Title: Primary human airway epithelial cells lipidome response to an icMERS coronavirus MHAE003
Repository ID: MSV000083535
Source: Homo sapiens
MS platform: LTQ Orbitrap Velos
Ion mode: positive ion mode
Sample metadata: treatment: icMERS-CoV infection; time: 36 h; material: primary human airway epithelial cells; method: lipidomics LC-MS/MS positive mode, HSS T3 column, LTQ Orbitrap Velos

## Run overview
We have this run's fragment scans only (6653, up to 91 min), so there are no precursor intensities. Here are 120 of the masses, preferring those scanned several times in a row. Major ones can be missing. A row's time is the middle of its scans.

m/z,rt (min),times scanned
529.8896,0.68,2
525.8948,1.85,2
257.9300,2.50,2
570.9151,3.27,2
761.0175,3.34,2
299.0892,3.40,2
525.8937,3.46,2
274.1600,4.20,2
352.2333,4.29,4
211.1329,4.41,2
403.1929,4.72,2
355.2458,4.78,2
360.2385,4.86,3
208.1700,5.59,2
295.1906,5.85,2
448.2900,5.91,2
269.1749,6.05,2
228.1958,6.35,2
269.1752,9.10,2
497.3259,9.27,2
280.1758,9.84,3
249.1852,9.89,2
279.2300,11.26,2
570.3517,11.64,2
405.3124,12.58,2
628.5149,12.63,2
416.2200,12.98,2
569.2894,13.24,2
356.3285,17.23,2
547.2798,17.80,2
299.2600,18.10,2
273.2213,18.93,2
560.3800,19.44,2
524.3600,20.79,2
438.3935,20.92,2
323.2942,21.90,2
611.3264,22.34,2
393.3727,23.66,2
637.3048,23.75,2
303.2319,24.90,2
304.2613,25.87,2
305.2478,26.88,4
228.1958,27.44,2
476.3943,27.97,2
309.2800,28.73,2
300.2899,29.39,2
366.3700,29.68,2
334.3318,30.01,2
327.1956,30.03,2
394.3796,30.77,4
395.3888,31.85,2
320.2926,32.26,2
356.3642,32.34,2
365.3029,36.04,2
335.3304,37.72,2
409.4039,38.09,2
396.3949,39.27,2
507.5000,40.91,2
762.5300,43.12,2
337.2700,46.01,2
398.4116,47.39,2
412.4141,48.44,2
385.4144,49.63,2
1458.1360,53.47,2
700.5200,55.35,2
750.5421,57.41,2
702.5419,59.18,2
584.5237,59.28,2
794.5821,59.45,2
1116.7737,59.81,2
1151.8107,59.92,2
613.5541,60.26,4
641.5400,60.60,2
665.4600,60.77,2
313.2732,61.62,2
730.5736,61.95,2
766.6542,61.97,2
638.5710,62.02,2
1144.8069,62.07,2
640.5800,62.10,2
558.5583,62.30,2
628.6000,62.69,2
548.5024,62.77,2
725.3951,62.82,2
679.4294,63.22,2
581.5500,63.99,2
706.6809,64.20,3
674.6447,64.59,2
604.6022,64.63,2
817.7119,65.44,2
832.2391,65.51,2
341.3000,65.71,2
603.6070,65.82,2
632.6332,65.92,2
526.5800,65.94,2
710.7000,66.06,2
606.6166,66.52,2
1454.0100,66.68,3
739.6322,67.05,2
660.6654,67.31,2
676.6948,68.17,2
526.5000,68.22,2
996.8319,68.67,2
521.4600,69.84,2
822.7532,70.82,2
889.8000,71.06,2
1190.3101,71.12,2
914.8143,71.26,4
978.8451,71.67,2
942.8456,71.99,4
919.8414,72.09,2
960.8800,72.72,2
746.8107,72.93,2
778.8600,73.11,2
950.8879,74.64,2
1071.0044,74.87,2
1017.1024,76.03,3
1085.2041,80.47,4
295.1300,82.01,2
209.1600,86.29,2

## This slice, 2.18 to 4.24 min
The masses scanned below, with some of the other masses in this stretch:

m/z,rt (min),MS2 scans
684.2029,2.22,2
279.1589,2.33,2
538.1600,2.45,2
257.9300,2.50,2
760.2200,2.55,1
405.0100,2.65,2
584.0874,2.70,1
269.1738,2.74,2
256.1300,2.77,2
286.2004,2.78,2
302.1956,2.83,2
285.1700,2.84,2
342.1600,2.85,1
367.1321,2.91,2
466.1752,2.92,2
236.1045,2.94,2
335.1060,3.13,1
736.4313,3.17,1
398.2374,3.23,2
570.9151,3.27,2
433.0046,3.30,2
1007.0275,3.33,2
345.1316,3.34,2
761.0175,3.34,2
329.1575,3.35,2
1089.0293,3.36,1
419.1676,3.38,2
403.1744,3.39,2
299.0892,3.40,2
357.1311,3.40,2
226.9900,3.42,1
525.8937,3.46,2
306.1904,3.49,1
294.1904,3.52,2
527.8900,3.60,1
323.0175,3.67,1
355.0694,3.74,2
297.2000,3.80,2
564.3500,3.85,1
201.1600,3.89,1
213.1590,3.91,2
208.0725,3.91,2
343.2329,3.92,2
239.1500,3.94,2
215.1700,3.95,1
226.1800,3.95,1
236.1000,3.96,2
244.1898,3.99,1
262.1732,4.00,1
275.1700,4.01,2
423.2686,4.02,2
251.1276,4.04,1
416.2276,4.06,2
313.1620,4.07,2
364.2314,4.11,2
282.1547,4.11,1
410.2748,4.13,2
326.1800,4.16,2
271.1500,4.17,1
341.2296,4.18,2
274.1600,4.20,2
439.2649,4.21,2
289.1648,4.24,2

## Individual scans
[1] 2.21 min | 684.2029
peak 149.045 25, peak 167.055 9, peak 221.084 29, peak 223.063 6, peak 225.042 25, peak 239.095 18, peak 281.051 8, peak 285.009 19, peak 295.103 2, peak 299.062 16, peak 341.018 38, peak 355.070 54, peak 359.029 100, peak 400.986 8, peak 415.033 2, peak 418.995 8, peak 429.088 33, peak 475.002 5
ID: Reads as siloxane background ion.

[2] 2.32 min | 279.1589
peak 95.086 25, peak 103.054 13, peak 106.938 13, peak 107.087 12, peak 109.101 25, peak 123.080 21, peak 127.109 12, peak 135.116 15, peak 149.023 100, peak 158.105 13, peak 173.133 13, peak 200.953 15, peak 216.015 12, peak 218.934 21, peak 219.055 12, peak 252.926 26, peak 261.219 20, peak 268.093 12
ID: C16H23O4+; most likely C16H22O4 as [M+H]+. No structure assigned.
Structure candidates for C16H22O4 [M+H]+, most likely first:
- Dibutyl phthalate, CCCCOC(=O)c1ccccc1C(=O)OCCCC 0.13
- Octyl hydrogen phthalate, CCCCCCCCOC(=O)c1ccccc1C(=O)O 0.03
- something else 0.84

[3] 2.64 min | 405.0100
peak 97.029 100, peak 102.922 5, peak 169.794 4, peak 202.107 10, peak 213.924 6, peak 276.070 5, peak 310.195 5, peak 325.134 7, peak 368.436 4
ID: Tentatively Uridine 5'-diphosphate, O=c1ccn(C2OC(COP(=O)(O)OP(=O)(O)O)C(O)C2O)c(=O)[nH]1 (C9H14N2O12P2, [M+H]+).
Structure candidates for C9H14N2O12P2 [M+H]+, most likely first:
- Uridine 5'-diphosphate, O=c1ccn(C2OC(COP(=O)(O)OP(=O)(O)O)C(O)C2O)c(=O)[nH]1 0.65
- O=c1ccn(C2OC(COP(=O)(O)O)C(OP(=O)(O)O)C2O)c(=O)[nH]1 0.05
- something else 0.30

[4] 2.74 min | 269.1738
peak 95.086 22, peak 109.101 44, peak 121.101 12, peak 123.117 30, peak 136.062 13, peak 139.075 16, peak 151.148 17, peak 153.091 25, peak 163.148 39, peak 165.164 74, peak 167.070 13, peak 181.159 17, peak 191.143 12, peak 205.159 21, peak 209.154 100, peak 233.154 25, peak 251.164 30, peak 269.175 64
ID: Ion formula C15H25O4+; adduct and structure open.

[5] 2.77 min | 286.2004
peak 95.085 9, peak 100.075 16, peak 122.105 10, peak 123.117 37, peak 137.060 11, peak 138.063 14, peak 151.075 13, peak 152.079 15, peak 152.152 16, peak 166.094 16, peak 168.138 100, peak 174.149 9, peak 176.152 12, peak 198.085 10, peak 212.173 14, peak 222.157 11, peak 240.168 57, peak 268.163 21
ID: Ion formula C15H28NO4+; adduct and structure open. This scan alone may not settle the call.

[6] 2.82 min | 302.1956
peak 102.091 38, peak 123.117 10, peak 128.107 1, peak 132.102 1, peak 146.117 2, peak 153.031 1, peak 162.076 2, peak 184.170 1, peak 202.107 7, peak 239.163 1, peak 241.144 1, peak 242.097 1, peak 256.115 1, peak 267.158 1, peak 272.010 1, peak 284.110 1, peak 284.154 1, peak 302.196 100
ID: Tentatively CC1(C)CC(OC(=O)CCC(=O)O)CC(C)(C)N1CCO or a related isomer (C15H27NO5, [M+H]+).

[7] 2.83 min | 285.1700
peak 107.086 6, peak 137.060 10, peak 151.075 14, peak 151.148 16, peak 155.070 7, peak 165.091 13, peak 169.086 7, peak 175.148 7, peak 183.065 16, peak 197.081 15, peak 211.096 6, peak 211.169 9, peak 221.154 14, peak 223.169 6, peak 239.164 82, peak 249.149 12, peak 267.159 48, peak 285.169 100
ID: C15H25O5+; most likely C15H24O5 as [M+H]+. No structure assigned.

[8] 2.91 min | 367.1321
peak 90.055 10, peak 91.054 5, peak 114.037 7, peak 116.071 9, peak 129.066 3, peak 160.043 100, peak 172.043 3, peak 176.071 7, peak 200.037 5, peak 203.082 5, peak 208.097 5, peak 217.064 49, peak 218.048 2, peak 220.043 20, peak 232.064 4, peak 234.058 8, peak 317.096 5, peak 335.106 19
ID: [M+H]+ of C17H22N2O5S, probably COC(=O)C(NC(=O)Cc1ccccc1)C1NC(C(=O)O)C(C)(C)S1.
Structure candidates for C17H22N2O5S [M+H]+, most likely first:
- COC(=O)C(NC(=O)Cc1ccccc1)C1NC(C(=O)O)C(C)(C)S1 0.72
- something else 0.28

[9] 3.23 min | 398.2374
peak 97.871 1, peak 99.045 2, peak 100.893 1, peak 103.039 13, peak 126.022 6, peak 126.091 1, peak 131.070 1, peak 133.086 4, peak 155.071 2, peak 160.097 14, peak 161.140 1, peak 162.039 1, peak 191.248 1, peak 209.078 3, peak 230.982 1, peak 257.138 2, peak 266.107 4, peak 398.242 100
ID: Ion formula probably C17H36NO9+. Another ion of the same compound would help confirm this.

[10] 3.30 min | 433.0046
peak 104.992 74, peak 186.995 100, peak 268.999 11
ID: Probably not a sample metabolite as such: salt cluster ion, C10H15O10Na6+.

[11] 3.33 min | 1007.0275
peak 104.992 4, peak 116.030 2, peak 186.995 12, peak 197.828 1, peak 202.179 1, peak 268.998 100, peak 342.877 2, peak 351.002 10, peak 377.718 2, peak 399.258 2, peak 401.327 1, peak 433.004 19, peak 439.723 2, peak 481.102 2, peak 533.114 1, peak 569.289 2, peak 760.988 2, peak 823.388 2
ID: Probably not a sample metabolite as such: salt cluster ion, C24H36O24Na13+.

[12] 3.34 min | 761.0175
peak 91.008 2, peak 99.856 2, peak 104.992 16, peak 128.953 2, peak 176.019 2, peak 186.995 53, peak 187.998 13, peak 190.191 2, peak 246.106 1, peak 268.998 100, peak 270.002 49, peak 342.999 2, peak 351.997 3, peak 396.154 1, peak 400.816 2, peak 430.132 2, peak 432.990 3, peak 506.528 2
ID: Probably not a sample metabolite as such: salt cluster ion, C18H27O18Na10+.

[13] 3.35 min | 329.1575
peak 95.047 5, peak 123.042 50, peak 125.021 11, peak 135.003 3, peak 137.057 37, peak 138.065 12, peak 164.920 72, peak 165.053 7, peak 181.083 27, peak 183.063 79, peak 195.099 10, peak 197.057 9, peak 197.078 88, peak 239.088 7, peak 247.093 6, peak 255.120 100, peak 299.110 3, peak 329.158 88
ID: C14H26NaO7+; most likely C14H26O7 as [M+Na]+. No structure assigned.

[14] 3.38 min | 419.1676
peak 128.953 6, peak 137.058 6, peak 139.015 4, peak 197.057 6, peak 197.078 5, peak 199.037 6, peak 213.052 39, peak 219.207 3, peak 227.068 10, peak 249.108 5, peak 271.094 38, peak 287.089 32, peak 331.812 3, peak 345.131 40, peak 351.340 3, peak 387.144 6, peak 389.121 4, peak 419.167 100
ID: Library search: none. Ranked ion formulas (unconfirmed): C20H28NaO8+ 0.14. Neutral losses: CH4O to 387.144.

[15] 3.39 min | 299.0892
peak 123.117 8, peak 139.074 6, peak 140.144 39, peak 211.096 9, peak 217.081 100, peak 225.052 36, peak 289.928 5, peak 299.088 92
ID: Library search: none. Ranked ion formulas (unconfirmed): C13H19N2O2S2+ 0.09.

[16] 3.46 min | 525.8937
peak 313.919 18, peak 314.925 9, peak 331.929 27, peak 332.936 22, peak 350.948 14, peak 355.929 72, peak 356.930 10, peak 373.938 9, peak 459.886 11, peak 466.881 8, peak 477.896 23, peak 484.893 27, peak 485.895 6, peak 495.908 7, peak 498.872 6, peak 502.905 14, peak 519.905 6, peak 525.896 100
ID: Reads as inorganic or metal-containing ion.

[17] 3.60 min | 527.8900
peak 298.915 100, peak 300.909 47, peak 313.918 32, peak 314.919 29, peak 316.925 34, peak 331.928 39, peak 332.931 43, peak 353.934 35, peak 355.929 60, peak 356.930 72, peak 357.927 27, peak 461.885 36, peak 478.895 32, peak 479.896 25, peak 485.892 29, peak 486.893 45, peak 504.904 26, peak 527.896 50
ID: Reads as inorganic or metal-containing ion.

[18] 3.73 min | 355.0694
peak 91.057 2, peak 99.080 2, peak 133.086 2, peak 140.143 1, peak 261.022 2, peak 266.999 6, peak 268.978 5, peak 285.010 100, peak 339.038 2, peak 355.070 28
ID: Reads as siloxane background ion.

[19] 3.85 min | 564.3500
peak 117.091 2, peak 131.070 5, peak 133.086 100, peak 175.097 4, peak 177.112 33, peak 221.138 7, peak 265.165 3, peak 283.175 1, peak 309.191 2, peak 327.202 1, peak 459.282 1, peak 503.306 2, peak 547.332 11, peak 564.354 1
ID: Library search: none. Ranked ion formulas (unconfirmed): C31H50NO8+ 0.25.

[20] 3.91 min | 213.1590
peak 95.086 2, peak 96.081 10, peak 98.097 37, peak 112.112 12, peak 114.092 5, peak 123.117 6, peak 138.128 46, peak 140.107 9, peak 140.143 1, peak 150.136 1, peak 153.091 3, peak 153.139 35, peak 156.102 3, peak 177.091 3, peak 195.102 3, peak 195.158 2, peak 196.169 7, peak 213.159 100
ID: Ion formula probably C11H21N2O2+.

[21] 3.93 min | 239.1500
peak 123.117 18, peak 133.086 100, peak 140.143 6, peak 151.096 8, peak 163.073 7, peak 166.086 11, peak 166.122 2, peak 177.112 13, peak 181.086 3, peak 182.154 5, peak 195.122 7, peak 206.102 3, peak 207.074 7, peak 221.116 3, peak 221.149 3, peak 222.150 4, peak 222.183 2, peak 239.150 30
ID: Tentatively pentaethylene glycol, OCCOCCOCCOCCOCCO (C10H22O6, [M+H]+). This scan alone may not settle the call.
Structure candidates for C10H22O6 [M+H]+, most likely first:
- pentaethylene glycol, OCCOCCOCCOCCOCCO 0.67
- something else 0.33

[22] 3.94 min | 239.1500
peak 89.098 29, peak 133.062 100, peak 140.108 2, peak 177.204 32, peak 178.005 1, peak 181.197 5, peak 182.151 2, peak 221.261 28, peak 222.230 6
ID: Ion formula probably C10H23O6+. This scan alone may not settle the call. Some main peaks are unassigned, so the spectrum may be mixed.

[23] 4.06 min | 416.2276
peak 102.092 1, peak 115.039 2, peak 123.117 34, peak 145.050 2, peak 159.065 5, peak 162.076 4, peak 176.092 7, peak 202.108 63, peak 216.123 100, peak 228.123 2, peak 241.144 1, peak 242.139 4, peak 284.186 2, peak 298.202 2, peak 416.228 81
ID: C20H34NO8+; most likely C20H33NO8 as [M+H]+. No structure assigned.
Structure candidates for C20H33NO8 [M+H]+, most likely first:
- COC(=O)CCC(=O)OCCN1C(C)(C)CC(OC(=O)CCC(=O)O)CC1(C)C (in silico) 0.17
- something else 0.83

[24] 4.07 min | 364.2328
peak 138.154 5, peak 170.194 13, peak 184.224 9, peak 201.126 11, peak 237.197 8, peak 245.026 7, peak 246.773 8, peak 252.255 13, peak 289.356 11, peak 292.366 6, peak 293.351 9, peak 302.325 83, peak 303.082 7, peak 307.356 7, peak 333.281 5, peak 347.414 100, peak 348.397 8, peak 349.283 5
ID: Ion formula probably C17H34NO7+. This scan alone may not settle the call. Some main peaks are unassigned, so the spectrum may be mixed.

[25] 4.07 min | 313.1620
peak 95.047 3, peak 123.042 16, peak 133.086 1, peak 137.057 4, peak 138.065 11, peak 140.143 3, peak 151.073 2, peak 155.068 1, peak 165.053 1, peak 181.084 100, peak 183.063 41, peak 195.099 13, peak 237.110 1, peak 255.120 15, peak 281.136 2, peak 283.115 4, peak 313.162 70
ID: C14H26NaO6+; most likely C14H26O6 as [M+Na]+. No structure assigned.

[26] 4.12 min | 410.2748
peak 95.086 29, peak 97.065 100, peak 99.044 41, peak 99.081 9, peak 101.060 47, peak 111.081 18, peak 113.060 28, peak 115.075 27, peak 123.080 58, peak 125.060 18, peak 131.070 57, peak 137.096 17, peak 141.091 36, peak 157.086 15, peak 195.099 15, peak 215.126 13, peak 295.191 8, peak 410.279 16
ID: C19H40NO8+; most likely C19H36O8 as [M+NH4]+. No structure assigned.

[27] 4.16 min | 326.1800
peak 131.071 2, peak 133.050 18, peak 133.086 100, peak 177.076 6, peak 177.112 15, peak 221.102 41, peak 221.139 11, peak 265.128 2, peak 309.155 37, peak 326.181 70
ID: Tentatively 1,3,6,9,12,15,18-heptaoxacycloicosan-2-one, O=C1OCCOCCOCCOCCOCCOCCO1 (C13H24O8, [M+NH4]+).
Structure candidates for C13H24O8 [M+NH4]+, most likely first:
- 1,3,6,9,12,15,18-heptaoxacycloicosan-2-one, O=C1OCCOCCOCCOCCOCCOCCO1 0.70
- 1,4,7,10,13,16-hexaoxacyclooctadecane-2-carboxylic acid, O=C(O)C1COCCOCCOCCOCCOCCO1 0.05
- something else 0.25

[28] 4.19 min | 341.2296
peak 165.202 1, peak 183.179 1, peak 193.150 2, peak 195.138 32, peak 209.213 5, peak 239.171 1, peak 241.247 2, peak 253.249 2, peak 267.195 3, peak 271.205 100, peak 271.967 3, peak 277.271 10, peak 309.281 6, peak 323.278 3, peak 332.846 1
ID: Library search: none. Ranked ion formulas (unconfirmed): C19H33O5+ 0.20.

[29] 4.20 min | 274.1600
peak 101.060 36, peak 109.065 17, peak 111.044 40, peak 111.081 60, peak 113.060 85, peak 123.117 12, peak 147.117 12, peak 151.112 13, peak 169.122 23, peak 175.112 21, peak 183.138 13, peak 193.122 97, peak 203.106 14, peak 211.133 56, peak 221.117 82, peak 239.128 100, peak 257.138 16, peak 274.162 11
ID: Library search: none. No confident formula. Small ions: 123.117 C9H15+.

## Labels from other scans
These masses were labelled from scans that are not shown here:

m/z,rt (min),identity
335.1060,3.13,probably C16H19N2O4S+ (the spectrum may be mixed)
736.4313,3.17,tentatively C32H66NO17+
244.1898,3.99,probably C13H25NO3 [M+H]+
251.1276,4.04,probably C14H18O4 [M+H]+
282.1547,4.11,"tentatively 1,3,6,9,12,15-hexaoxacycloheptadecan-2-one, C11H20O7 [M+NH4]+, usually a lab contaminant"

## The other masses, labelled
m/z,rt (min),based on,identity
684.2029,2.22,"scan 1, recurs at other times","probably a siloxane background ion (perhaps background, or a peak's tail)"
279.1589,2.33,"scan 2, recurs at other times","probably C16H22O4 [M+H]+ (perhaps background, or a peak's tail)"
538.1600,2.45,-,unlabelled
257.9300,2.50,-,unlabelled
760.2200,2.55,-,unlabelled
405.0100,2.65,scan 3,"tentatively Uridine 5'-diphosphate, C9H14N2O12P2 [M+H]+"
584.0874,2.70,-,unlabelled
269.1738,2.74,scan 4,C15H25O4+
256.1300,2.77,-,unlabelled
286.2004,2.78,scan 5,probably C15H28NO4+
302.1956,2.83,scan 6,"tentatively CC1(C)CC(OC(=O)CCC(=O)O)CC(C)(C)N1CCO or an isomer, C15H27NO5 [M+H]+, usually a lab contaminant"
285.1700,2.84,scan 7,probably C15H24O5 [M+H]+
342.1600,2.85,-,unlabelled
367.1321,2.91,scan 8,"likely COC(=O)C(NC(=O)Cc1ccccc1)C1NC(C(=O)O)C(C)(C)S1, C17H22N2O5S [M+H]+"
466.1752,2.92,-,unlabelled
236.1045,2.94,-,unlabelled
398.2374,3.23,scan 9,tentatively C17H36NO9+
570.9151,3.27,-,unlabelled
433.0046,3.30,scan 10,probably a salt cluster ion
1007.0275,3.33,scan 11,probably a salt cluster ion
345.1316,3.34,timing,probably [M+K]+ of the molecule that gives 329.1575 (C14H26O7)
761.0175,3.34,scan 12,probably a salt cluster ion
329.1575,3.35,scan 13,probably C14H26O7 [M+Na]+
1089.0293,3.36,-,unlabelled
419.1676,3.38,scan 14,unlabelled
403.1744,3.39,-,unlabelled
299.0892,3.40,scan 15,unlabelled
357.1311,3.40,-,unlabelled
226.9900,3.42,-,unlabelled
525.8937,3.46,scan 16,probably an inorganic or metal-containing ion
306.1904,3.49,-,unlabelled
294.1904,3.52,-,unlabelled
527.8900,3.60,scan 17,probably an inorganic or metal-containing ion
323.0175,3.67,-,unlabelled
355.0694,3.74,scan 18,probably a siloxane background ion
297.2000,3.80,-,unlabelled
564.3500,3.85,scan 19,unlabelled
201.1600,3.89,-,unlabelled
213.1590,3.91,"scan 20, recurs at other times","tentatively C11H21N2O2+ (perhaps background, or a peak's tail)"
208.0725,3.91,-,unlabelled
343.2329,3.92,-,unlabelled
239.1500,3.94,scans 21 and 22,"tentatively pentaethylene glycol, C10H22O6 [M+H]+, usually a lab contaminant"
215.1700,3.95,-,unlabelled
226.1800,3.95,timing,probably [M+H-H2O]+ of the molecule that gives 244.1898 (C13H25NO3)
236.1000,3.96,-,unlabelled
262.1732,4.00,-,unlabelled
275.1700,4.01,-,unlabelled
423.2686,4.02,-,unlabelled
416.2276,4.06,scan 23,probably C20H33NO8 [M+H]+
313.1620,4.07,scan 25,probably C14H26O6 [M+Na]+
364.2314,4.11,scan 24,tentatively C17H34NO7+ (the spectrum may be mixed)
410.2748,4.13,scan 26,probably C19H36O8 [M+NH4]+
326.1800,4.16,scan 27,"tentatively 1,3,6,9,12,15,18-heptaoxacycloicosan-2-one, C13H24O8 [M+NH4]+, usually a lab contaminant"
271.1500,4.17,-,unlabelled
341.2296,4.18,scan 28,unlabelled
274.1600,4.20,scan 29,unlabelled
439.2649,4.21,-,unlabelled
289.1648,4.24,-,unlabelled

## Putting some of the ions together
- At 3.35 min, 2 masses probably come from one molecule, C14H26O7: 329.1575 [M+Na]+ and 345.1316 [M+K]+.
- At 3.99 min, 2 masses probably come from one molecule, C13H25NO3: 244.1898 [M+H]+ and 226.1800 [M+H-H2O]+.